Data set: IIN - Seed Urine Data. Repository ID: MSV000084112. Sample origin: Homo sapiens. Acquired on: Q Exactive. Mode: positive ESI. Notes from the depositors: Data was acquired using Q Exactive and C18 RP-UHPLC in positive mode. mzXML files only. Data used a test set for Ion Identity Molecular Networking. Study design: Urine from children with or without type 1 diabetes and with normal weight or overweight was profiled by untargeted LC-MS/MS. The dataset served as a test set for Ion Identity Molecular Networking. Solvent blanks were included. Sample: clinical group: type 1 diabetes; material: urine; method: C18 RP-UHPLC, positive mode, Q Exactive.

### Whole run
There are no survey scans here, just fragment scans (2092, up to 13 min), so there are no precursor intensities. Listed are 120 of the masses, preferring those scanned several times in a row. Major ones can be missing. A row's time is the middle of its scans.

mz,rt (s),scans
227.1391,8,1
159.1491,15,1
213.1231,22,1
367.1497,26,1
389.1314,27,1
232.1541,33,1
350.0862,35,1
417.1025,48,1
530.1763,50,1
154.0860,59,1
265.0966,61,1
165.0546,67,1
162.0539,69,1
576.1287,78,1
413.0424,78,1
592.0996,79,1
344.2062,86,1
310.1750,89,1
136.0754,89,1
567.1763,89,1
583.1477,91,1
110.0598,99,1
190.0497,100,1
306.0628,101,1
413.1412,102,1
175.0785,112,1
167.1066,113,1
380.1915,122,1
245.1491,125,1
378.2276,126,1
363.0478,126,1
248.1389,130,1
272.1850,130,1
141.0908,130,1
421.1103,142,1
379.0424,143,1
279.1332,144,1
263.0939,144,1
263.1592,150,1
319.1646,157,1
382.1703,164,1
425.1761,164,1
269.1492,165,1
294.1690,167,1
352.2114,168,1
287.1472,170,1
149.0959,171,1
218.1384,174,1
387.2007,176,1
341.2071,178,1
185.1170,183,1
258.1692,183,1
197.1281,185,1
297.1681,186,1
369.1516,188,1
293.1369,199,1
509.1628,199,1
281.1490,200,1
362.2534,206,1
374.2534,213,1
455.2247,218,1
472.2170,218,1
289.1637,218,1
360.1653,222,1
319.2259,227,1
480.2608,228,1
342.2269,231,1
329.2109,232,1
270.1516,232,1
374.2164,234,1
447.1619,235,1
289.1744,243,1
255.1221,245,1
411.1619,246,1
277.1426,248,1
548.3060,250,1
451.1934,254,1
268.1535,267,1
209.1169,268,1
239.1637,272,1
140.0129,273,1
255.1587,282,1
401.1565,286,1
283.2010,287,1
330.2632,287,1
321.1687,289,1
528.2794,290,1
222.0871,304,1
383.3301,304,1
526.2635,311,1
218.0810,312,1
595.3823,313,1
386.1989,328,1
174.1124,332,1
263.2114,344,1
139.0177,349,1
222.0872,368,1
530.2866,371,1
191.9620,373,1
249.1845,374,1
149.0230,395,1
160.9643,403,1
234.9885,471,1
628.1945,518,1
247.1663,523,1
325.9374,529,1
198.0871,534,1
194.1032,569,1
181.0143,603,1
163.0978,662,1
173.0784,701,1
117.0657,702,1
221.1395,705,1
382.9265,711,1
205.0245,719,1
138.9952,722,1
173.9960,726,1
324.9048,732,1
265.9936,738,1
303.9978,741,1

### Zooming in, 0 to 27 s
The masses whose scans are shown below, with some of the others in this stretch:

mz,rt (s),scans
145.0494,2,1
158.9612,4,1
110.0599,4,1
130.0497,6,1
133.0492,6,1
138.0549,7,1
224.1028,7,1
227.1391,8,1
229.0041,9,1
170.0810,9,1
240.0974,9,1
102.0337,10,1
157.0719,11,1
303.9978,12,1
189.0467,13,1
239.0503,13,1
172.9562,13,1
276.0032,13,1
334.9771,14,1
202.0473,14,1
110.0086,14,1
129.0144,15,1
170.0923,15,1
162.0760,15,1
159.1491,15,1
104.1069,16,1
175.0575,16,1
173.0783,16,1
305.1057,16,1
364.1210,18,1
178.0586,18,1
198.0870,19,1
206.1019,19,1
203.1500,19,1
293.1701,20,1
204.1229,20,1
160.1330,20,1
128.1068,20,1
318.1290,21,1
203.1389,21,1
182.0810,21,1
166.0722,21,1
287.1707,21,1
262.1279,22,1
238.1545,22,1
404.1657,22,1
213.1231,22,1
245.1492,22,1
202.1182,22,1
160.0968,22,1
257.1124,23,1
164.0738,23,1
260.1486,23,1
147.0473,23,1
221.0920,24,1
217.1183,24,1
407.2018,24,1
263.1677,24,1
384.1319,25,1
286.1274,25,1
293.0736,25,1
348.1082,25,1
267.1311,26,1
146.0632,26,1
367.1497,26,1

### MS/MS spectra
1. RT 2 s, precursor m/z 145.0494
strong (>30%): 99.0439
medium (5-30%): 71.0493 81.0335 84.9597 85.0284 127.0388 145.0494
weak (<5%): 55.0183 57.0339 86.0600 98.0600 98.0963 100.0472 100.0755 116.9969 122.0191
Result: Assigned ions: 127.0388 C6H7O3+, 99.0439 C5H7O2+, 71.0493 C4H7O+. The ion is C6H9O4+.

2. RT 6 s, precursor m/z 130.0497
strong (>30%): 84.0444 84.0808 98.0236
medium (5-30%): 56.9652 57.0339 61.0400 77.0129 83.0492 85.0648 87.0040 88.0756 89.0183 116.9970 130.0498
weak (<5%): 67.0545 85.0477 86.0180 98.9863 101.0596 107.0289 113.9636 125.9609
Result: Fragment formulas: 98.0236 C4H4NO2+, 84.0444 C4H6NO+, 57.0339 C3H5O+. The ion is C5H8NO3+.

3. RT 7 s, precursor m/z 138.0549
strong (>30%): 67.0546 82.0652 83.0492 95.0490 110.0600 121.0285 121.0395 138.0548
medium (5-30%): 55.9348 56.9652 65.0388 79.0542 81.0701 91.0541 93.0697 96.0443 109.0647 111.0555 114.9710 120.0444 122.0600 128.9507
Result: Assigned ions: 110.0600 C6H8NO+, 83.0492 C5H7O+, 82.0652 C5H8N+. The ion is C7H8NO2+.

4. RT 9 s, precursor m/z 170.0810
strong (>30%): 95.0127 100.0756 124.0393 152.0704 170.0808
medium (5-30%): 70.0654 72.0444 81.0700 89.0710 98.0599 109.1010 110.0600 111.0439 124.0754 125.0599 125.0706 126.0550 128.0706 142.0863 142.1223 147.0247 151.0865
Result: Peaks explained: 152.0704 C8H10NO2+, 124.0393 C6H6NO2+, 95.0127 C5H3O2+. The ion is C8H12NO3+.

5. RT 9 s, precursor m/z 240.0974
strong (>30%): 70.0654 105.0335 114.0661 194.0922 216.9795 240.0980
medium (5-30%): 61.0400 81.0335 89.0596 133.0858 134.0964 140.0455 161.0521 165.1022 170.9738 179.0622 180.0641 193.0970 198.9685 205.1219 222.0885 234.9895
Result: Fragments: 114.0661 C4H8N3O+, 105.0335 C7H5O+. Tentative composition C10H14N3O4+.

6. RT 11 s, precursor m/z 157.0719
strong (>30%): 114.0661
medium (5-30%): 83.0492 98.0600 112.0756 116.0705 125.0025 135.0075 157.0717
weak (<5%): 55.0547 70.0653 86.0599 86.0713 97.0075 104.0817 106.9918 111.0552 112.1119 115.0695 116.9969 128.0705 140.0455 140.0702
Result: Fragment formulas: 140.0455 C5H6N3O2+, 114.0661 C4H8N3O+. Ion C5H9N4O2+, likely [M+H]+ of C5H8N4O2; structure open.

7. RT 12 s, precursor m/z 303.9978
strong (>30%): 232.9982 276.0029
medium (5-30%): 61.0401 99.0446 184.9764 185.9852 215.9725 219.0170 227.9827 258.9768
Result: Losses from the precursor: CO to 276.0029, CH3NO to 258.9768. Small ions: 99.0446 C5H7O2+. No formula scored well. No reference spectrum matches.

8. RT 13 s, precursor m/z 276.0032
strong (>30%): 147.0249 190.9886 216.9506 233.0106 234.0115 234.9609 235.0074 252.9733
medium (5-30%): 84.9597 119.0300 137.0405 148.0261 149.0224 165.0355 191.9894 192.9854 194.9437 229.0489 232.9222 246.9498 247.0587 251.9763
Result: No formula scored well. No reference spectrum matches.

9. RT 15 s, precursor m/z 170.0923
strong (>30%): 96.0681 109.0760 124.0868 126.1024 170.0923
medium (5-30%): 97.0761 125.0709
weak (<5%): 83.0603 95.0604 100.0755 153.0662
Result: The precursor loses CO2 (carbon dioxide) to 126.1024, CH2O2 (formic acid (or H2O + CO)) to 124.0868. Level 2: 3-methylhistidine | C7H11N3O2 | [M+H]+ | Cn1cncc1CC(N)C(=O)O Could also be 1-Methyl-L-histidine (Cn1cnc(CC(N)C(=O)O)c1). Belongs to Organic acids and derivatives / Carboxylic acids and derivatives.

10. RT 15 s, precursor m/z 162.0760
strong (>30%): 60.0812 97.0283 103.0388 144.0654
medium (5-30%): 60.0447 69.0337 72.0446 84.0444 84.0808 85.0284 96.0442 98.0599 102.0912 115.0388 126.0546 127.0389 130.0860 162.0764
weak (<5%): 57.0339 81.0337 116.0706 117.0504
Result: Peaks explained: 144.0654 C6H10NO3+, 103.0388 C4H7O3+, 97.0283 C5H5O2+, 60.0812 C3H10N+. The ion is C6H12NO4+.

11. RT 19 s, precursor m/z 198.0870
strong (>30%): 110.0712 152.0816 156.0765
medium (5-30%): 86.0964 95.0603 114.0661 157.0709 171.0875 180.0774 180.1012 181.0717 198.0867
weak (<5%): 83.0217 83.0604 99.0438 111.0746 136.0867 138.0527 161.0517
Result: Neutral losses: H2O (water) to 180.0774, C2H2O (ketene) to 156.0765, CH2O2 (formic acid (or H2O + CO)) to 152.0816. Marker ions: 110.0712 histidine immonium. [M+H]+ of N-Acetylhistidine (C8H11N3O3); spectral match. CC(=O)NC(Cc1c[nH]cn1)C(=O)O. Class: Carboxylic acids and derivatives.

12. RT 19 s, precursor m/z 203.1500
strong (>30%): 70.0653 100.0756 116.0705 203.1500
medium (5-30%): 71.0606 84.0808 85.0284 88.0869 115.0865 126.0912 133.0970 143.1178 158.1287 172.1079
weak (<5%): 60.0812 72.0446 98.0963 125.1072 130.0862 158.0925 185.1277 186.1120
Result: Fragment formulas: 116.0705 C5H10NO2+, 100.0756 C5H10NO+, 70.0653 C4H8N+. Ion C8H19N4O2+, likely [M+H]+ of C8H18N4O2; structure open. Likely class: Carboxylic acids and derivatives.
Chance of each structure for C8H18N4O2 [M+H]+:
- Symmetric dimethylarginine, CN=C(NC)NCCCC(N)C(=O)O: 0.42
- not listed: 0.58

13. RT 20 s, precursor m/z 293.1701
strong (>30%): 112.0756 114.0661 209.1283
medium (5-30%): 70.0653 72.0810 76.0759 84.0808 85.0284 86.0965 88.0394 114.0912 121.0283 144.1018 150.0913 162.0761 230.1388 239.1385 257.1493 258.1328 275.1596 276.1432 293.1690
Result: Losses from the precursor: H2O to 275.1596. Assigned ions: 209.1283 C11H17N2O2+, 112.0756 C6H10NO+, 72.0810 C4H10N+, 70.0653 C4H8N+. Ion C12H25N2O6+, likely [M+H]+ of C12H24N2O6; structure open.

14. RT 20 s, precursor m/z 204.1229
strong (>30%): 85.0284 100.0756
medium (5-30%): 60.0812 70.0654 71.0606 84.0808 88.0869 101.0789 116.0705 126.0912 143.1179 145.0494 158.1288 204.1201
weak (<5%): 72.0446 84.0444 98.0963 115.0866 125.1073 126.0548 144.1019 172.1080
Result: Fragment formulas: 100.0756 C5H10NO+, 85.0284 C4H5O2+, 70.0654 C4H8N+. The ion is C9H18NO4+.

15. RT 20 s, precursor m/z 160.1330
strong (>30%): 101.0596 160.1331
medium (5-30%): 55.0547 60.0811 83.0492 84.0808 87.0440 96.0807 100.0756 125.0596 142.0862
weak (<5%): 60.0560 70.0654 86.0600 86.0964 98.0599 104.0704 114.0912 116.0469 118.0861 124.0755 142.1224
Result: Fragment formulas: 101.0596 C5H9O2+, 60.0811 C3H10N+. The ion is C8H18NO2+.

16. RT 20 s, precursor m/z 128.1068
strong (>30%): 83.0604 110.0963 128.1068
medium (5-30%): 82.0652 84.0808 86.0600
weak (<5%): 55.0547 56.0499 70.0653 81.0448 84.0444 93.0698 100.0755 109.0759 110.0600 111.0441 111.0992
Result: Assigned product ions: 110.0963 C7H12N+, 86.0600 C4H8NO+, 84.0808 C5H10N+, 82.0652 C5H8N+. Ion C7H14NO+, likely [M+H]+ of C7H13NO; structure open.
Chance of each structure for C7H13NO [M+H]+:
- 3-quinuclidinol, OC1CN2CCC1CC2: 0.33
- 1-methyl-2,3,6,7-tetrahydroazepin-3-ol, CN1CCC=CC(O)C1: 0.04
- not listed: 0.63

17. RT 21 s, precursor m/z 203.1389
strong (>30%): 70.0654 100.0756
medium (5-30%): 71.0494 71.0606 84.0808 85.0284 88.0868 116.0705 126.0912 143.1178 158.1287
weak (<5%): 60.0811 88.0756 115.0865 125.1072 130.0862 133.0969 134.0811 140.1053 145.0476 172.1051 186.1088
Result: Assigned product ions: 126.0912 C7H12NO+, 116.0705 C5H10NO2+, 100.0756 C5H10NO+, 85.0284 C4H5O2+, 71.0606 C3H7N2+, 70.0654 C4H8N+. The ion is C9H19N2O3+.

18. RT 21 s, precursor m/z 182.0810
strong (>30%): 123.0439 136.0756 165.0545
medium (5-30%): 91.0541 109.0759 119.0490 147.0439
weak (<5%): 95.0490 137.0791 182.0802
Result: The precursor loses H3N (ammonia) to 165.0545, CH2O2 (formic acid (or H2O + CO)) to 136.0756. Marker ions: 136.0756 tyrosine immonium, 91.0541 benzyl/tropylium. [M+H]+, C9H11NO3, NC(Cc1ccc(O)cc1)C(=O)O, Tyrosine [level 2]. Belongs to Organic acids and derivatives > Carboxylic acids and derivatives.

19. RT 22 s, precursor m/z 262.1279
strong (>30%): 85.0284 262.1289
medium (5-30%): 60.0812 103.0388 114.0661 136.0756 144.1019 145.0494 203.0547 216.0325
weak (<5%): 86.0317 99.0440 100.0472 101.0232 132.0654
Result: Assigned ions: 145.0494 C6H9O4+, 136.0756 C8H10NO+, 85.0284 C4H5O2+, 60.0812 C3H10N+. Lipid: CAR 4:1;O2 (C11H19NO6, [M+H]+). The places of the oxygens and of any double bond are not determined.

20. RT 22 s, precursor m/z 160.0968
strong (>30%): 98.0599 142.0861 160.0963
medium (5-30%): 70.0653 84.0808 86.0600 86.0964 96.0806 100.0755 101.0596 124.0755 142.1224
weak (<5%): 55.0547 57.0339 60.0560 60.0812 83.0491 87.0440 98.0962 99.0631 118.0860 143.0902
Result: Fragment formulas: 142.0861 C7H12NO2+, 124.0755 C7H10NO+, 101.0596 C5H9O2+, 100.0755 C5H10NO+, 98.0599 C5H8NO+, 86.0600 C4H8NO+. The ion is C7H14NO3+. Likely class: Pyrrolidines.

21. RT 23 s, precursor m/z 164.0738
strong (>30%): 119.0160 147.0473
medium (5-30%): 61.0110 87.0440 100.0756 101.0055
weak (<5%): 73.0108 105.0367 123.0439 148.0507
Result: Assigned ions: 147.0473 C6H11O2S+, 119.0160 C4H7O2S+, 101.0055 C4H5OS+, 100.0756 C5H10NO+, 87.0440 C4H7O2+, 61.0110 C2H5S+. The ion is C6H14NO2S+. Likely class: Carboxylic acids and derivatives.

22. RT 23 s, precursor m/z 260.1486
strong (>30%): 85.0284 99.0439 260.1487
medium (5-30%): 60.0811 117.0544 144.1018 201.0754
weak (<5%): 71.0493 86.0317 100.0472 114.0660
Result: Peaks explained: 99.0439 C5H7O2+, 85.0284 C4H5O2+, 60.0811 C3H10N+. Lipid: CAR 5:1;O (C12H21NO5, [M+H]+).

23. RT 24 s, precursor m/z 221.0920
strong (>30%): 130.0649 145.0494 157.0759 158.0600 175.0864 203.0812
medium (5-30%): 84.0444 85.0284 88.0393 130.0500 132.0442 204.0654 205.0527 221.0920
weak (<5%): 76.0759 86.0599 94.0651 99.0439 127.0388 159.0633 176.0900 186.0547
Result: Assigned product ions: 175.0864 C10H11N2O+, 158.0600 C10H8NO+. Ion C11H13N2O3+, likely [M+H]+ of C11H12N2O3; structure open.
Chance of each structure for C11H12N2O3 [M+H]+:
- Oxindolylalanine, NC(CC1C(=O)Nc2ccccc21)C(=O)O: 0.33
- O=C(O)C1CC2(O)c3ccccc3NC2N1: 0.12
- O=CC1CC2(O)c3ccccc3NC2(O)N1: 0.05
- not listed: 0.50

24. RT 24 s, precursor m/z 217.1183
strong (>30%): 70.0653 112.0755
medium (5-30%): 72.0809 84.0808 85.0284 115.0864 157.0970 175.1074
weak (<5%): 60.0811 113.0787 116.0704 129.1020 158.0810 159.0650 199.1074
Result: Fragments: 175.1074 C7H15N2O3+, 157.0970 C7H13N2O2+, 115.0864 C5H11N2O+, 112.0755 C6H10NO+, 85.0284 C4H5O2+, 70.0653 C4H8N+. [M+H]+ of 2,5-Bis(acetylamino)pentanoic acid (C9H16N2O4); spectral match. CC(=O)NCCCC(NC(C)=O)C(=O)O. Belongs to Organic acids and derivatives / Carboxylic acids and derivatives.

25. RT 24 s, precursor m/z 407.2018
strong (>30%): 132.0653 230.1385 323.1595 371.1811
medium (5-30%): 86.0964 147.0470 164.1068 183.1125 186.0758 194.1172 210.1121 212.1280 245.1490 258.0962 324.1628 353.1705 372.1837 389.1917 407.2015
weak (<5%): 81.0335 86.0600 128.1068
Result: Fragment formulas: 371.1811 C17H27N2O7+, 323.1595 C16H23N2O5+, 230.1385 C11H20NO4+, 132.0653 C5H10NO3+. Ion C17H31N2O9+, likely [M+H]+ of C17H30N2O9; structure open. Likely class: Carboxylic acids and derivatives.

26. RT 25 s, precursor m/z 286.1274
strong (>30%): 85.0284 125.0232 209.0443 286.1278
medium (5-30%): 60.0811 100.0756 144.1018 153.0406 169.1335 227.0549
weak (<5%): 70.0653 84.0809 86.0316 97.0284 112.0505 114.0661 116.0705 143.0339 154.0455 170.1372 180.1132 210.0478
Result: Ion C13H20NO6+, likely [M+H]+ of C13H19NO6; structure open.
Chance of each structure for C13H19NO6 [M+H]+:
- 5-hydroxymethyl-2-furoylcarnitine, C[N+](C)(C)CC(CC(=O)[O-])OC(=O)c1ccc(CO)o1: 0.51
- C=C(C(=C)C(=O)OC(CC(=O)[O-])C[N+](C)(C)C)C(=O)O: 0.06
- not listed: 0.43

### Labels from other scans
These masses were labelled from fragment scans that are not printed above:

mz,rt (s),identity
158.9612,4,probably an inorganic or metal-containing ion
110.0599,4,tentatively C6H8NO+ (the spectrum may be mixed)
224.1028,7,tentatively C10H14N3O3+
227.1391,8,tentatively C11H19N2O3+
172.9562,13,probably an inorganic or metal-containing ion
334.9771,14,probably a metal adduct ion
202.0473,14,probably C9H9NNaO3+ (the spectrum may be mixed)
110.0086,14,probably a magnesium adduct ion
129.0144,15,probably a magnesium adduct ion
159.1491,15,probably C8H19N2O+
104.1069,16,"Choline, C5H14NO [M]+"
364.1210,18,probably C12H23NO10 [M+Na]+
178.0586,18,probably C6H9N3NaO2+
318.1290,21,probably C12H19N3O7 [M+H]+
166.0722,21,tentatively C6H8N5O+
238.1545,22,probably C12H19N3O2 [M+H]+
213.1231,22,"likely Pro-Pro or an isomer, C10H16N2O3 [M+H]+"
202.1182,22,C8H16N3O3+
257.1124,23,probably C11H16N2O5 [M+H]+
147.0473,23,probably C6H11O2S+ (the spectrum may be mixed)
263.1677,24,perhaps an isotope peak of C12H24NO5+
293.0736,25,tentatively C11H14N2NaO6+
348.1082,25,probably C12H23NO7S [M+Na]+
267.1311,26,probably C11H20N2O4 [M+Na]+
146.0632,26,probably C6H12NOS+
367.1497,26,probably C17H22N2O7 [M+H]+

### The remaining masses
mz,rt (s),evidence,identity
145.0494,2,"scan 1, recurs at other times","C6H9O4+ (perhaps background, or a peak's tail)"
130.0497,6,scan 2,C5H8NO3+
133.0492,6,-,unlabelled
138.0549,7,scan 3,C7H8NO2+
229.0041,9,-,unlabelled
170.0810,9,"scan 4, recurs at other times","C8H12NO3+ (perhaps background, or a peak's tail)"
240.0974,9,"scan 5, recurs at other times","tentatively C10H14N3O4+ (perhaps background, or a peak's tail)"
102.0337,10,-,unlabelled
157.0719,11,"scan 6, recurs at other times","probably C5H8N4O2 [M+H]+ (perhaps background, or a peak's tail)"
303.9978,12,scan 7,unlabelled
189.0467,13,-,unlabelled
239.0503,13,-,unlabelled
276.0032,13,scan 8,unlabelled
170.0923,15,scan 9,"putatively 3-methylhistidine or an isomer, C7H11N3O2 [M+H]+"
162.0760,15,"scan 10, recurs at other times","C6H12NO4+ (perhaps background, or a peak's tail)"
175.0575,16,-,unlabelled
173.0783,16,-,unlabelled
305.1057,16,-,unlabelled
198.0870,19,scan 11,"putatively N-Acetylhistidine, C8H11N3O3 [M+H]+"
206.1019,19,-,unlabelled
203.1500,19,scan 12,probably C8H18N4O2 [M+H]+
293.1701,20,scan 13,probably C12H24N2O6 [M+H]+
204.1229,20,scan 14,C9H18NO4+
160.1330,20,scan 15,C8H18NO2+
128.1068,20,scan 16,probably C7H13NO [M+H]+
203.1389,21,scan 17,C9H19N2O3+
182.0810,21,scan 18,"putatively Tyrosine, C9H11NO3 [M+H]+"
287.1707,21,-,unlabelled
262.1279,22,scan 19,"CAR 4:1;O2, C11H19NO6 [M+H]+"
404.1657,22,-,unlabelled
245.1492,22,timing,probably [M+H]+ of the molecule that gives 267.1311 (C11H20N2O4)
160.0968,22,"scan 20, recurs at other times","C7H14NO3+ (perhaps background, or a peak's tail)"
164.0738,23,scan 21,C6H14NO2S+
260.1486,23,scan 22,"CAR 5:1;O, C12H21NO5 [M+H]+"
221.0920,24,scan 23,probably C11H12N2O3 [M+H]+
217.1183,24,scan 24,"putatively 2,5-Bis(acetylamino)pentanoic acid, C9H16N2O4 [M+H]+"
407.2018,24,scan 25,probably C17H30N2O9 [M+H]+
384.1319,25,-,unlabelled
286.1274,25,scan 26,probably C13H19NO6 [M+H]+

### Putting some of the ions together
- At 26 s, 2 masses probably come from one molecule, C11H20N2O4: 267.1311 [M+Na]+ and 245.1492 [M+H]+.